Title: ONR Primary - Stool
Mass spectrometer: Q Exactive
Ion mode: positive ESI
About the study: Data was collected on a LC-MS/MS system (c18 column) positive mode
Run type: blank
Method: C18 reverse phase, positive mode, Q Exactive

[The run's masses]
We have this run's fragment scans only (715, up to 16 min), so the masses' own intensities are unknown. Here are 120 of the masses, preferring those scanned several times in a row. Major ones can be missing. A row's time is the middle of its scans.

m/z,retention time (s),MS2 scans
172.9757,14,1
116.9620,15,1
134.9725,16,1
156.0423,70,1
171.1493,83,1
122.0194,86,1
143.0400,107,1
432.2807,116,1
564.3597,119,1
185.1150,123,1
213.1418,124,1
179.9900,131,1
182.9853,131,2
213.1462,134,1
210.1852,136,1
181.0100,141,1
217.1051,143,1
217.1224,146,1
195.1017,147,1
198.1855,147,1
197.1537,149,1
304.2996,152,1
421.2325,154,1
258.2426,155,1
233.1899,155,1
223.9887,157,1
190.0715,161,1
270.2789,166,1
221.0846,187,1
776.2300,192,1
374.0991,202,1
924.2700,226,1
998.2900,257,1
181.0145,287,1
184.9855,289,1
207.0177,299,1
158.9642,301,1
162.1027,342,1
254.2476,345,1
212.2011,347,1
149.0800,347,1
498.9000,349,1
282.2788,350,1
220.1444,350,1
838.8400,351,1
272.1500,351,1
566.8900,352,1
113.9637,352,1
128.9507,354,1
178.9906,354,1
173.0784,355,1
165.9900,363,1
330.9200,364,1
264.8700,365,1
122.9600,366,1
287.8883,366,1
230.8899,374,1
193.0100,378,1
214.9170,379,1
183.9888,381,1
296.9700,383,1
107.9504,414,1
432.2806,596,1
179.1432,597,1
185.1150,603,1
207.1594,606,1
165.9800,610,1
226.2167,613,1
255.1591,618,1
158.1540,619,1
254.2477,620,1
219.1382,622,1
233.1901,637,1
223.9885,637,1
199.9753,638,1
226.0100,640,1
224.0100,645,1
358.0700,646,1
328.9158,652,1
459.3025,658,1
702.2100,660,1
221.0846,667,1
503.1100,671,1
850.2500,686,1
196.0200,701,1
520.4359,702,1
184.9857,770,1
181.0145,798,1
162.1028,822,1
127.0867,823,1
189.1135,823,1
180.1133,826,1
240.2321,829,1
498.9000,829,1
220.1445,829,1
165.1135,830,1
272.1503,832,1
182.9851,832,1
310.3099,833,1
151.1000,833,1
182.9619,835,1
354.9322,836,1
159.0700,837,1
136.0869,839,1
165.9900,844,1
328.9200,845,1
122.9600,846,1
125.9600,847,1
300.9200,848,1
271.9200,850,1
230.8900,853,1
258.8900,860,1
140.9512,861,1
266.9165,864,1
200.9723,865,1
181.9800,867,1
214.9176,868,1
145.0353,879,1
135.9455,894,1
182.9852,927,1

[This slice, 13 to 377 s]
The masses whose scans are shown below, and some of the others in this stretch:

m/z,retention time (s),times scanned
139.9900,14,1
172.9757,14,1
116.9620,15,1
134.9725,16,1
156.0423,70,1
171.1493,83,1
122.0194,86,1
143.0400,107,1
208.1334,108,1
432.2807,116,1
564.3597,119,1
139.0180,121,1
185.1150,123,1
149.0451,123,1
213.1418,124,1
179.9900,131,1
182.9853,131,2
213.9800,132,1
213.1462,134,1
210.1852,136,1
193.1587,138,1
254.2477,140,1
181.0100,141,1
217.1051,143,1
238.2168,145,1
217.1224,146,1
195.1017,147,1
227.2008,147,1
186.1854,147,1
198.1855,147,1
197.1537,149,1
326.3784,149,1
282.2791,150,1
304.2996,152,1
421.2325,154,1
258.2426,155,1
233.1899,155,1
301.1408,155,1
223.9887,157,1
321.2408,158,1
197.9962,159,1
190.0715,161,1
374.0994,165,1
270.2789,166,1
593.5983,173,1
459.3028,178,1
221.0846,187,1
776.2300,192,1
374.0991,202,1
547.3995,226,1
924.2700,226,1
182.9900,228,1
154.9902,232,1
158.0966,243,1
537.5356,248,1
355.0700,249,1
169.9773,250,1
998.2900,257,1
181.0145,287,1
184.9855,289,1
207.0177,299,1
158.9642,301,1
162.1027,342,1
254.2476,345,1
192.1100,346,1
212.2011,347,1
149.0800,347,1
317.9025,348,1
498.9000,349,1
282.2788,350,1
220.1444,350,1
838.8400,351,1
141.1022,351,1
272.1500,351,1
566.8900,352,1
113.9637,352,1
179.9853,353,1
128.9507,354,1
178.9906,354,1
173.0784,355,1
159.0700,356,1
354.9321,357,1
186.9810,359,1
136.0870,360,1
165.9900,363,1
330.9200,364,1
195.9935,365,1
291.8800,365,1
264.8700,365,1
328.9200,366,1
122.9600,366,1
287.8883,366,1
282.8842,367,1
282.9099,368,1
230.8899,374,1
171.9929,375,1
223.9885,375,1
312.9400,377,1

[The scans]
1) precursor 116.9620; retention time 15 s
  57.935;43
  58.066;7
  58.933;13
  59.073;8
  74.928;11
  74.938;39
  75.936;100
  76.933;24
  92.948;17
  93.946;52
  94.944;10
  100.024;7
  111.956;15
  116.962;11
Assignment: Likely inorganic or metal-containing ion. Confidence 0.80.

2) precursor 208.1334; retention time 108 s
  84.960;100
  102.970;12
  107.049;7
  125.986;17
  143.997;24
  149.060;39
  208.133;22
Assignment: Tentative composition C12H18NO2+. Some main peaks are unassigned, so the spectrum may be mixed.

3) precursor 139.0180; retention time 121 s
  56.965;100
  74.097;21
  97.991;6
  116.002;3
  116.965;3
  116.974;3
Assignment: Likely inorganic or metal-containing ion. Confidence 0.80.

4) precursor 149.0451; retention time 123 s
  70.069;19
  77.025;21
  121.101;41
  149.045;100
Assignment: Tentative composition C6H13S2+.

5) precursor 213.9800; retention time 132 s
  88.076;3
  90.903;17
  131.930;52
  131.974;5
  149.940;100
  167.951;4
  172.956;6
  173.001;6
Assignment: Likely inorganic or metal-containing ion. Confidence 0.80.

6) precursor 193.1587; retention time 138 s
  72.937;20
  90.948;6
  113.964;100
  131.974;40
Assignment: The ion is C13H21O+. This scan alone may not settle the call. Some main peaks are unassigned, so the spectrum may be mixed.

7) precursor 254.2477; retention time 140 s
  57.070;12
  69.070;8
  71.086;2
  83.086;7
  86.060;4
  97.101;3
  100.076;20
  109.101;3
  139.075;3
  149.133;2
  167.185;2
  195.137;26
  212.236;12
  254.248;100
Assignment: Likely formula C16H31NO ([M+H]+, ion C16H32NO+). Confidence 0.74.
Fragment ions: m/z 254.248 precursor | m/z 212.236 C14H30N+ loss of C2H2O | m/z 109.101 C8H13+ | m/z 100.076 C5H10NO+ | m/z 97.101 C7H13+ | m/z 86.060 C4H8NO+ | m/z 83.086 C6H11+ | m/z 71.086 C5H11+ | m/z 69.070 C5H9+ | m/z 57.070 C4H9+
Possible structures (probability): N-tetradec-1-enylacetamide, CCCCCCCCCCCCC=CNC(C)=O as [M+H]+ 0.23 | N-(3-hydroxytetradecan-2-yl)acetamide, CCCCCCCCCCCC(O)C(C)NC(C)=O as [M+H-H2O]+ 0.03 | not listed 0.74

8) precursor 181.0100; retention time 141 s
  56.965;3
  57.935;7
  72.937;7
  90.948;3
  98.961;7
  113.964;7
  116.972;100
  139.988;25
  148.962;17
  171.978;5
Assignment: Likely inorganic or metal-containing ion. Confidence 0.80.

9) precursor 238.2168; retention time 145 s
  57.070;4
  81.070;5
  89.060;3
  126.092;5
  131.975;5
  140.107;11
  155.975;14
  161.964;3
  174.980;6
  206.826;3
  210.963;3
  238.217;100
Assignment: The ion is C15H28NO+. This scan alone may not settle the call.

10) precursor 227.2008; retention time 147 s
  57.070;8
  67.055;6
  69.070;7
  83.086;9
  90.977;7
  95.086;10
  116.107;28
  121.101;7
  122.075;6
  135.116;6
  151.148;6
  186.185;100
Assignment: The ion is C14H27O2+. This scan alone may not settle the call. Some main peaks are unassigned, so the spectrum may be mixed.

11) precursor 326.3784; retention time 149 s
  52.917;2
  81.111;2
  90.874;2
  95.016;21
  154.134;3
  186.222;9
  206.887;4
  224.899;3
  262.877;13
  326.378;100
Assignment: Tentative composition C22H48N+.

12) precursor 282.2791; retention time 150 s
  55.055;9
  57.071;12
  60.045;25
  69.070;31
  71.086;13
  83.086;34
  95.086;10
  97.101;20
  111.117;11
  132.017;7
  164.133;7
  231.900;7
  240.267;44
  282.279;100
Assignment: The ion is C18H36NO+. Confidence 1.00.
Fragment ions: m/z 282.279 precursor | m/z 111.117 C8H15+ | m/z 97.101 C7H13+ | m/z 95.086 C7H11+ | m/z 83.086 C6H11+ | m/z 71.086 C5H11+ | m/z 69.070 C5H9+ | m/z 60.045 C2H6NO+ | m/z 57.071 C4H9+ | m/z 55.055 C4H7+
Possible structures (probability): N-[(E)-hexadec-2-enyl]acetamide, CCCCCCCCCCCCCC=CCNC(C)=O as [M+H]+ 0.26 | N-[(2S,3R)-3-hydroxyhexadecan-2-yl]acetamide, CCCCCCCCCCCCCC(O)C(C)NC(C)=O as [M+H-H2O]+ 0.08 | not listed 0.66

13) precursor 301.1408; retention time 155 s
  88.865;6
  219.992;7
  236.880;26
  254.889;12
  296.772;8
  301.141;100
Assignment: Tentative composition C16H22NaO4+.

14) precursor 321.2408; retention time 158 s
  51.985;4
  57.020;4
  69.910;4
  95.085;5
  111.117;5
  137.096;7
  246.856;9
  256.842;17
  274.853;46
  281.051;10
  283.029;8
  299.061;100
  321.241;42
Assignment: Likely siloxane background ion. Confidence 0.95.

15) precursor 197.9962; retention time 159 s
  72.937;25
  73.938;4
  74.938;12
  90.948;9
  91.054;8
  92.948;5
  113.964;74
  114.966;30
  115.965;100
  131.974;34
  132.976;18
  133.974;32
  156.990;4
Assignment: Likely inorganic or metal-containing ion. Confidence 0.80.

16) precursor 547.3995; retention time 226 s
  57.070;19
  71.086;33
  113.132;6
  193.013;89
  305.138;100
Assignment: Likely formula C33H54O6 ([M+H]+, ion C33H55O6+). Confidence 1.00. Class: Benzene and substituted derivatives.
Fragment ions: m/z 305.138 C17H21O5+ | m/z 193.013 C9H5O5+ | m/z 113.132 C8H17+ | m/z 71.086 C5H11+ | m/z 57.070 C4H9+

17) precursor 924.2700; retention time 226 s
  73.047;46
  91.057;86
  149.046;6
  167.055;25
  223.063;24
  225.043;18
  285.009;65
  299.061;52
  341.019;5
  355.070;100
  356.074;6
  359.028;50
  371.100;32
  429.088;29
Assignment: Likely siloxane background ion. Confidence 0.95.

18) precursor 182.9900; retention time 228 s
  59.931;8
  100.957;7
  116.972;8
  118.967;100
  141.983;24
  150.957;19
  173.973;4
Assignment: Likely inorganic or metal-containing ion. Confidence 0.80.

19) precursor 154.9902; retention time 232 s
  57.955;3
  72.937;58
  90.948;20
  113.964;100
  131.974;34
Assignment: Likely inorganic or metal-containing ion. Confidence 0.80.

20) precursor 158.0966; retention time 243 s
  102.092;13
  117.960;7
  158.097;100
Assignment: Likely inorganic or metal-containing ion. This scan alone may not settle the call. Confidence 0.69.

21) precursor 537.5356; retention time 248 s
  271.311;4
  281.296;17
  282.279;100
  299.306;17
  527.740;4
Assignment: Tentatively N-[2-(hexadecanoylamino)ethyl]hexadecanamide, CCCCCCCCCCCCCCCC(=O)NCCNC(=O)CCCCCCCCCCCCCCC or a related isomer (C34H68N2O2, [M+H]+). Confidence 0.51. Class: Fatty Acyls.
Fragment ions: m/z 299.306 C18H39N2O+ | m/z 282.279 C18H36NO+ | m/z 281.296 C18H37N2+
Possible structures for C34H68N2O2 [M+H]+ (probability): N-[2-(hexadecanoylamino)ethyl]hexadecanamide, CCCCCCCCCCCCCCCC(=O)NCCNC(=O)CCCCCCCCCCCCCCC 0.42 | 2-hexyl-N-[2-(2-hexyldecanoylamino)ethyl]decanamide, CCCCCCCCC(CCCCCC)C(=O)NCCNC(=O)C(CCCCCC)CCCCCCCC 0.04 | not listed 0.54

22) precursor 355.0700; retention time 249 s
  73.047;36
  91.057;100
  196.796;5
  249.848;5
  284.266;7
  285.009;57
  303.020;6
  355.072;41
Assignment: Likely siloxane background ion. Confidence 0.95.

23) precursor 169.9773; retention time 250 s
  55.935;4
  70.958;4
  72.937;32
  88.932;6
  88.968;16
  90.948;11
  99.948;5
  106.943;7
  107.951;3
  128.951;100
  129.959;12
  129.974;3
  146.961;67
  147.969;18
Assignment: Likely inorganic or metal-containing ion. Confidence 0.80.

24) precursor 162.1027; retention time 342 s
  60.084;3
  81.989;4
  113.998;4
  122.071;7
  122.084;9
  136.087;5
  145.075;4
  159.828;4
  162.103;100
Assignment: Likely formula C9H11N3 ([M+H]+, ion C9H12N3+). Confidence 0.82.
Fragment ions: m/z 162.103 precursor | m/z 145.075 C9H9N2+ loss of NH3 | m/z 136.087 C7H10N3+ loss of C2H2 | m/z 122.084 C7H10N2+• | m/z 122.071 C6H8N3+ loss of C3H4
Possible structures for C9H11N3 [M+H]+ (probability): 6-prop-1-en-2-yl-5,7-dihydropyrrolo[3,4-b]pyrazine, C=C(C)N1Cc2nccnc2C1 0.20 | not listed 0.80

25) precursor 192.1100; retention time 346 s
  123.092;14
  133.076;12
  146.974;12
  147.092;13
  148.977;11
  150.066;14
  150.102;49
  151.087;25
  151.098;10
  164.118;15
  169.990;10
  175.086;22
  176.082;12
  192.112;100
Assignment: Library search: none. Formula: undetermined.

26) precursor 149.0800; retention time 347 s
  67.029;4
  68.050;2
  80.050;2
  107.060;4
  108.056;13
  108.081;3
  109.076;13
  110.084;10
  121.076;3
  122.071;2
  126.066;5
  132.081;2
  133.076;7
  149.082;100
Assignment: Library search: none. Formula: undetermined.

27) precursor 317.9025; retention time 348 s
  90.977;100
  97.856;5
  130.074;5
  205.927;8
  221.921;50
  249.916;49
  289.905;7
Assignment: Likely inorganic or metal-containing ion. Confidence 0.80.

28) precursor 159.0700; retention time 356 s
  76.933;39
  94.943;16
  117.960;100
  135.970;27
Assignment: Likely inorganic or metal-containing ion. Confidence 0.80.

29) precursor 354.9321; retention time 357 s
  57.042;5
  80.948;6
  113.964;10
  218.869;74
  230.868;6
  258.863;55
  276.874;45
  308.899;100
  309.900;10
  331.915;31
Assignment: Likely inorganic or metal-containing ion. Confidence 0.80.

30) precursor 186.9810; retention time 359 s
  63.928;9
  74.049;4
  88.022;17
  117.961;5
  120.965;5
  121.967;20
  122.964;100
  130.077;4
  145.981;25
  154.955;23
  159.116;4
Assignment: Likely inorganic or metal-containing ion. Confidence 0.80.

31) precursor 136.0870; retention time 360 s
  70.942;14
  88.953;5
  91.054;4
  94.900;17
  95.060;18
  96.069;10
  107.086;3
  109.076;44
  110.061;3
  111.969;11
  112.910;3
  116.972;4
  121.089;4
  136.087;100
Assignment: The ion is C7H10N3+. This scan alone may not settle the call. Confidence 0.98.
Fragment ions: m/z 136.087 precursor | m/z 109.076 C6H9N2+ loss of HCN | m/z 95.060 C5H7N2+ loss of C2H3N

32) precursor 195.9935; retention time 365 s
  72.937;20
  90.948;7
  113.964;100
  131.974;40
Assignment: Likely inorganic or metal-containing ion. Confidence 0.80.

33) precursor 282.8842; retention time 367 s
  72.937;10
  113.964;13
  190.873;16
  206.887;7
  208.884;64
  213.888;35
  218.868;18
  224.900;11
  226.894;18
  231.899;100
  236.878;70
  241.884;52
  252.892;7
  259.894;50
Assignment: Likely inorganic or metal-containing ion. Confidence 0.80.

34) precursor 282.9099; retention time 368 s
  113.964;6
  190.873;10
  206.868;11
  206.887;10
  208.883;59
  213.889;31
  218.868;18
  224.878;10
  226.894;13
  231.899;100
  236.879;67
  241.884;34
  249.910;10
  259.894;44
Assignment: Likely inorganic or metal-containing ion. Confidence 0.80.

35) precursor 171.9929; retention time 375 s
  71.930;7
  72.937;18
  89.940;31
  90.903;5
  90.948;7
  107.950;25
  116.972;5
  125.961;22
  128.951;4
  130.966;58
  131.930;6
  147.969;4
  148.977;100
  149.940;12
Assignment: Likely inorganic or metal-containing ion. Confidence 0.80.

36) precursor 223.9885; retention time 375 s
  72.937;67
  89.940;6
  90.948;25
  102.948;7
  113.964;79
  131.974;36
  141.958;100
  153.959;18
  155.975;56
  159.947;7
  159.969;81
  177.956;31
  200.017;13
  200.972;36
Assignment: Likely inorganic or metal-containing ion. Confidence 0.80.

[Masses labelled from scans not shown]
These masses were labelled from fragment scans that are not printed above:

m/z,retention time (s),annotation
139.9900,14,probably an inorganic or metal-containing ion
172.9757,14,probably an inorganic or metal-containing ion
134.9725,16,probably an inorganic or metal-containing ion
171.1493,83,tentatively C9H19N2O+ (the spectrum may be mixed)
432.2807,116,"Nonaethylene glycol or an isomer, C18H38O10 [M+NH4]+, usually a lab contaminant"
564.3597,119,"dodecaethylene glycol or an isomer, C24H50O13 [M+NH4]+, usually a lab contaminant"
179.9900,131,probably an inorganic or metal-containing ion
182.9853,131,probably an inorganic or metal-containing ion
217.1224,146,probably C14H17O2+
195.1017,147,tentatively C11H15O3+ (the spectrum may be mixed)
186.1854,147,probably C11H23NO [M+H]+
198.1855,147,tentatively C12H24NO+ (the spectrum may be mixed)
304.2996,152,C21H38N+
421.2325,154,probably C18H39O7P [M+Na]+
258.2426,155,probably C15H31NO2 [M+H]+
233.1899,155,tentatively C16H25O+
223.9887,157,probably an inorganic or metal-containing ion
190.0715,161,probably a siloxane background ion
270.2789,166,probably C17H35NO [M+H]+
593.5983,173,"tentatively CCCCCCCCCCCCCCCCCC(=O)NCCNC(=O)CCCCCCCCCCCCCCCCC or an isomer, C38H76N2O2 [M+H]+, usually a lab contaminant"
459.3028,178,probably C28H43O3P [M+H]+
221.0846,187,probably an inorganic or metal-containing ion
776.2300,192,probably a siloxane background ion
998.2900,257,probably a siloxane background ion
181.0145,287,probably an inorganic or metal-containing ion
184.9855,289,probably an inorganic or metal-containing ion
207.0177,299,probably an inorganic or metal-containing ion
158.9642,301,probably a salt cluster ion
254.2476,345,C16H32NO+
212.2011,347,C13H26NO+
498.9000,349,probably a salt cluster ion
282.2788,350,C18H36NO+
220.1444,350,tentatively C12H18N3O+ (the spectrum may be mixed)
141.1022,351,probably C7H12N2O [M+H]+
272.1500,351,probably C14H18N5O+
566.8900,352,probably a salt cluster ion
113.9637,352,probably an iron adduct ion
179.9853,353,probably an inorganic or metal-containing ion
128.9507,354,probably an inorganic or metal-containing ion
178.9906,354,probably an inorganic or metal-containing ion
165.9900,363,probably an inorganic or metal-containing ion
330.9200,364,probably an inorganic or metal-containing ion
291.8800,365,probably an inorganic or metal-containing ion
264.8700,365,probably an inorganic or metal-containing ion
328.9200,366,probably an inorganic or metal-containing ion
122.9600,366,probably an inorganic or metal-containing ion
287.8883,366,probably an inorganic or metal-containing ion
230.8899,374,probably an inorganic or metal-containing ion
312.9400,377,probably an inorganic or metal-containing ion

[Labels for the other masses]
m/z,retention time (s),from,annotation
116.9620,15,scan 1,probably an inorganic or metal-containing ion
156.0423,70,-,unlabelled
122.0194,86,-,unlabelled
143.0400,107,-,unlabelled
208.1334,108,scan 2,tentatively C12H18NO2+ (the spectrum may be mixed)
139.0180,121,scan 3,probably an inorganic or metal-containing ion
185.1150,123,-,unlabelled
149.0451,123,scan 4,tentatively C6H13S2+
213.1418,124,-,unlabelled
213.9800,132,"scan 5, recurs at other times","probably an inorganic or metal-containing ion (perhaps background, or a peak's tail)"
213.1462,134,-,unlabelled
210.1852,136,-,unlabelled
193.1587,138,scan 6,probably C13H21O+ (the spectrum may be mixed)
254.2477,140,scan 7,probably C16H31NO [M+H]+
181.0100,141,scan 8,probably an inorganic or metal-containing ion
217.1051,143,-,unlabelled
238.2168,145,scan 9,probably C15H28NO+
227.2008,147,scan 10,probably C14H27O2+ (the spectrum may be mixed)
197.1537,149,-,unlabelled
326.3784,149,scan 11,tentatively C22H48N+
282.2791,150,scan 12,C18H36NO+
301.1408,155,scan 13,tentatively C16H22NaO4+
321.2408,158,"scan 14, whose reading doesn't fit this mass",unlabelled
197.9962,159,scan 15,probably an inorganic or metal-containing ion
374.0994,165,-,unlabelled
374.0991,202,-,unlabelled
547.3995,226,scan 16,probably C33H54O6 [M+H]+
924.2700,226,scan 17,probably a siloxane background ion
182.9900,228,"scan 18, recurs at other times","probably an inorganic or metal-containing ion (perhaps background, or a peak's tail)"
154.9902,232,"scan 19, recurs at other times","probably an inorganic or metal-containing ion (perhaps background, or a peak's tail)"
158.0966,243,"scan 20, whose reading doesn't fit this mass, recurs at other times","unlabelled (perhaps background, or a peak's tail)"
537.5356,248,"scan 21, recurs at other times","tentatively N-[2-(hexadecanoylamino)ethyl]hexadecanamide or an isomer, C34H68N2O2 [M+H]+, usually a lab contaminant (perhaps background, or a peak's tail)"
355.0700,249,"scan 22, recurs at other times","probably a siloxane background ion (perhaps background, or a peak's tail)"
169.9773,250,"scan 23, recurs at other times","probably an inorganic or metal-containing ion (perhaps background, or a peak's tail)"
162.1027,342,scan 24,probably C9H11N3 [M+H]+
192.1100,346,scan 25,unlabelled
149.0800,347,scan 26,unlabelled
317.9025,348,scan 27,probably an inorganic or metal-containing ion
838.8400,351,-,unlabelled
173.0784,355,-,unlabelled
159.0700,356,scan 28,probably an inorganic or metal-containing ion
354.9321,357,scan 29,probably an inorganic or metal-containing ion
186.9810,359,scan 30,probably an inorganic or metal-containing ion
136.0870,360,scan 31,probably C7H10N3+
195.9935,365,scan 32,probably an inorganic or metal-containing ion
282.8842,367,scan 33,probably an inorganic or metal-containing ion
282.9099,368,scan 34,probably an inorganic or metal-containing ion
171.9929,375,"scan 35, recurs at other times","probably an inorganic or metal-containing ion (perhaps background, or a peak's tail)"
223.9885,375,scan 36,probably an inorganic or metal-containing ion